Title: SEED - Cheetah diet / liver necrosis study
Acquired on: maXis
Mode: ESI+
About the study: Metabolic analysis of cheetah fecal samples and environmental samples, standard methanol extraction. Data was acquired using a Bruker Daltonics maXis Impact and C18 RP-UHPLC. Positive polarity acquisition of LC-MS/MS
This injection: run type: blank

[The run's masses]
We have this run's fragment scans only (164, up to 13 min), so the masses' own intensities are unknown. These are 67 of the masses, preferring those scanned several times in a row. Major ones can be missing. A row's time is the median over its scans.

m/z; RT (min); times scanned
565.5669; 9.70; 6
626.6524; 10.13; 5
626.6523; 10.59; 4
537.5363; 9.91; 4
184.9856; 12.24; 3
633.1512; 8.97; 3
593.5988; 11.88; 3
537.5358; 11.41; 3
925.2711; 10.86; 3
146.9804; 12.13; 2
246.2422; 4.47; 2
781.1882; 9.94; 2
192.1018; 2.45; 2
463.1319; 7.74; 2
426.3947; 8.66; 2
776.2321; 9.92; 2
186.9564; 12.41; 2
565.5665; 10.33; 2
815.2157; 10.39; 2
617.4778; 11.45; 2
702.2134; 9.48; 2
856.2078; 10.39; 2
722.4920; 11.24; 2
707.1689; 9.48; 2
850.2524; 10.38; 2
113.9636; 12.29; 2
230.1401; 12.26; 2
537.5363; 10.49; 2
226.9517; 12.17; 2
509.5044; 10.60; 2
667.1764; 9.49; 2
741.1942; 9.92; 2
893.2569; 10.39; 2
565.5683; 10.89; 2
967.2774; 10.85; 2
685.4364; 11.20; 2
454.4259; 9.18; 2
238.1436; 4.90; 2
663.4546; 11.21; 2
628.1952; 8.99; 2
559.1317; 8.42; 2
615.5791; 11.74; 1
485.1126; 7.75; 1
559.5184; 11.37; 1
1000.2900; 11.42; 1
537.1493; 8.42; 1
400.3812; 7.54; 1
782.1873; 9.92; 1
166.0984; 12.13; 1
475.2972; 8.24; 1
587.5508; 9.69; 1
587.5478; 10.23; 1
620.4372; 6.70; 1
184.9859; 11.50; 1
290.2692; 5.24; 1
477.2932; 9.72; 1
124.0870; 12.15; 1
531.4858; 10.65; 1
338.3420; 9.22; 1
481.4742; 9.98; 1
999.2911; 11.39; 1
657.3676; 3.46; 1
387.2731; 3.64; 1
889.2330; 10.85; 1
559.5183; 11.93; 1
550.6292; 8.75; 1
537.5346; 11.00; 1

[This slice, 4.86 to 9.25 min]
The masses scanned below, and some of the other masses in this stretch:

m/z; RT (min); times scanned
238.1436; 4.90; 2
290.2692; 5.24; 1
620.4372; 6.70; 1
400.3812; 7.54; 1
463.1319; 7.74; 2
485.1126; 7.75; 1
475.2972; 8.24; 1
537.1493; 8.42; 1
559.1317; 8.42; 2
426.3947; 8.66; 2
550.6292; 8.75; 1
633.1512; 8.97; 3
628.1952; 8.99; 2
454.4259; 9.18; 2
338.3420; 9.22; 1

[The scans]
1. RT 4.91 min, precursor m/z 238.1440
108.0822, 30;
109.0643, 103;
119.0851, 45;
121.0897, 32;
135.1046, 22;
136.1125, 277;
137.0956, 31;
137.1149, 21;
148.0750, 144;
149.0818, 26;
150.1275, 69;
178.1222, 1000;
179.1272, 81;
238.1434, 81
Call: Ion C13H20NO3+, likely [M+H]+ of C13H19NO3; structure open. (p = 0.86).
Annotated peaks:
109.0643 C7H9O+ (C6H11NO2 lost)
119.0851 C9H11+ (C4H9NO3 lost)
136.1125 C9H14N+ (C4H6O3 lost)
148.0750 C9H10NO+ (C4H10O2 lost)
150.1275 C10H16N+ (C3H4O3 lost)
178.1222 C11H16NO+ (C2H4O2 lost)
238.1434 C13H20NO3+ (precursor)

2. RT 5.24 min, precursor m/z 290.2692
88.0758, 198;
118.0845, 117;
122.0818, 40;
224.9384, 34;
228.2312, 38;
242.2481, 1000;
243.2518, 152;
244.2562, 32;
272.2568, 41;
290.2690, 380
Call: Ion C16H36NO3+, likely [M+H]+ of C16H35NO3; structure open. (p = 0.81). Class: Organonitrogen compounds.
Possible structures for C16H35NO3 [M+H]+ (probability):
N,N-bis(2-hydroxyethyl)dodecan-1-amine oxide, CCCCCCCCCCCC[N+]([O-])(CCO)CCO (46%)
something else (54%)
Annotated peaks:
88.0758 C4H10NO+
122.0818 C4H12NO3+ (C12H24 lost)
242.2481 C15H32NO+ (CH4O2 lost)
290.2690 C16H36NO3+ (precursor)

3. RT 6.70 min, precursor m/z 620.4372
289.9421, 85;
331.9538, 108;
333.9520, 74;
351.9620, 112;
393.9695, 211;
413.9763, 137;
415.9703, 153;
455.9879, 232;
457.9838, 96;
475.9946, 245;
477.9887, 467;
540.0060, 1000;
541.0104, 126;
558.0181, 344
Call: Best ion formula, uncertain: C32H62NO10+. This spectrum alone may not be enough to confirm it. Much of the strong signal is not assigned to this ion.

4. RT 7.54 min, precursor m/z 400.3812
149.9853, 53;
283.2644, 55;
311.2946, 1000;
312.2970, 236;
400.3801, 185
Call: Best ion formula, uncertain: C24H50NO3+. (p = 0.86).
Possible structures for C24H50NO3 [M]+ (probability):
2-hydroxyethyl-dimethyl-(2-octadecanoyloxyethyl)azanium, CCCCCCCCCCCCCCCCCC(=O)OCC[N+](C)(C)CCO (45%)
something else (55%)
Annotated peaks:
283.2644 C18H35O2+ (C6H15NO lost)
311.2946 C20H39O2+ (C4H11NO lost)
400.3801 C24H50NO3+ (precursor)

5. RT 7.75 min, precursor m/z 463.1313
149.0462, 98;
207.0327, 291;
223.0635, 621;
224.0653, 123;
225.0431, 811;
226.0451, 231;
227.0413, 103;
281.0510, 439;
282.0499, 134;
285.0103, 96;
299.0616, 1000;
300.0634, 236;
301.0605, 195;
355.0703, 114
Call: No formula scored well. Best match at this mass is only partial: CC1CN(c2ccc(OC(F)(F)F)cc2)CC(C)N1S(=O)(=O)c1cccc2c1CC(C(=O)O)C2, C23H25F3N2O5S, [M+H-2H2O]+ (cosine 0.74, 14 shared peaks).

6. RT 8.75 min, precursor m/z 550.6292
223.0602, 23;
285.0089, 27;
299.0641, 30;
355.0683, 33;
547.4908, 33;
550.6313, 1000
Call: Likely siloxane background ion. (p = 0.95)

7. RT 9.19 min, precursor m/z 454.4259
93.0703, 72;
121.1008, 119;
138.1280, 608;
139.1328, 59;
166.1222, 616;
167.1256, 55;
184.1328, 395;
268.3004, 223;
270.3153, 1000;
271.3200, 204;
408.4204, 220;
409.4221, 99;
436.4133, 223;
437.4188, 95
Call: [M+H]+ of C28H55NO3; a weak lead is 10-(octadecylamino)-10-oxodecanoic acid, CCCCCCCCCCCCCCCCCCNC(=O)CCCCCCCCC(=O)O or something close to it. (p = 0.69). Class: Fatty Acyls.
Annotated peaks:
93.0703 C7H9+
121.1008 C9H13+
138.1280 C9H16N+
166.1222 C10H16NO+
184.1328 C10H18NO2+
268.3004 C18H38N+ (C10H18O3 lost)
270.3153 C18H40N+ (C10H16O3 lost)
408.4204 C27H54NO+ (CH2O2 lost)
436.4133 C28H54NO2+ (H2O lost)

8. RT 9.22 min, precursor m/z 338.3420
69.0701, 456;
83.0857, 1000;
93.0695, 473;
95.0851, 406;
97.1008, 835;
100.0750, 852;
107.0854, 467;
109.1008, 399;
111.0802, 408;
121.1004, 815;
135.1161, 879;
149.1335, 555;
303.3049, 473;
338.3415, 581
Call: Ion C22H44NO+, likely [M+H]+ of C22H43NO; structure open. (p = 0.96). Class: Fatty Acyls.
Annotated peaks:
69.0701 C5H9+
83.0857 C6H11+
93.0695 C7H9+
95.0851 C7H11+
97.1008 C7H13+
100.0750 C5H10NO+
107.0854 C8H11+
109.1008 C8H13+
111.0802 C7H11O+
121.1004 C9H13+
135.1161 C10H15+
149.1335 C11H17+
303.3049 C22H39+ (H2O + NH3 lost)
338.3415 C22H44NO+ (precursor)

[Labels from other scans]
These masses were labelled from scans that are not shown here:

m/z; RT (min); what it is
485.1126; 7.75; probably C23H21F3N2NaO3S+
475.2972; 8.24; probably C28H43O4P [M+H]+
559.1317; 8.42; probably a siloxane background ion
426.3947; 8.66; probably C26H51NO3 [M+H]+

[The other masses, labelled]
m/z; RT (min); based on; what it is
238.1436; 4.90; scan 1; probably C13H19NO3 [M+H]+
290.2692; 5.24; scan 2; probably C16H35NO3 [M+H]+
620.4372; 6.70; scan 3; tentatively C32H62NO10+ (the spectrum may be mixed)
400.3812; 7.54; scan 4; tentatively C24H50NO3+
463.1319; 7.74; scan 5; unknown
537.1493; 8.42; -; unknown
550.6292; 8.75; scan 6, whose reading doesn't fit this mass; unknown
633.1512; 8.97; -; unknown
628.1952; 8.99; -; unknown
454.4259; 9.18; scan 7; tentatively 10-(octadecylamino)-10-oxodecanoic acid or an isomer, C28H55NO3 [M+H]+, usually a lab contaminant
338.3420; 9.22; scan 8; probably C22H43NO [M+H]+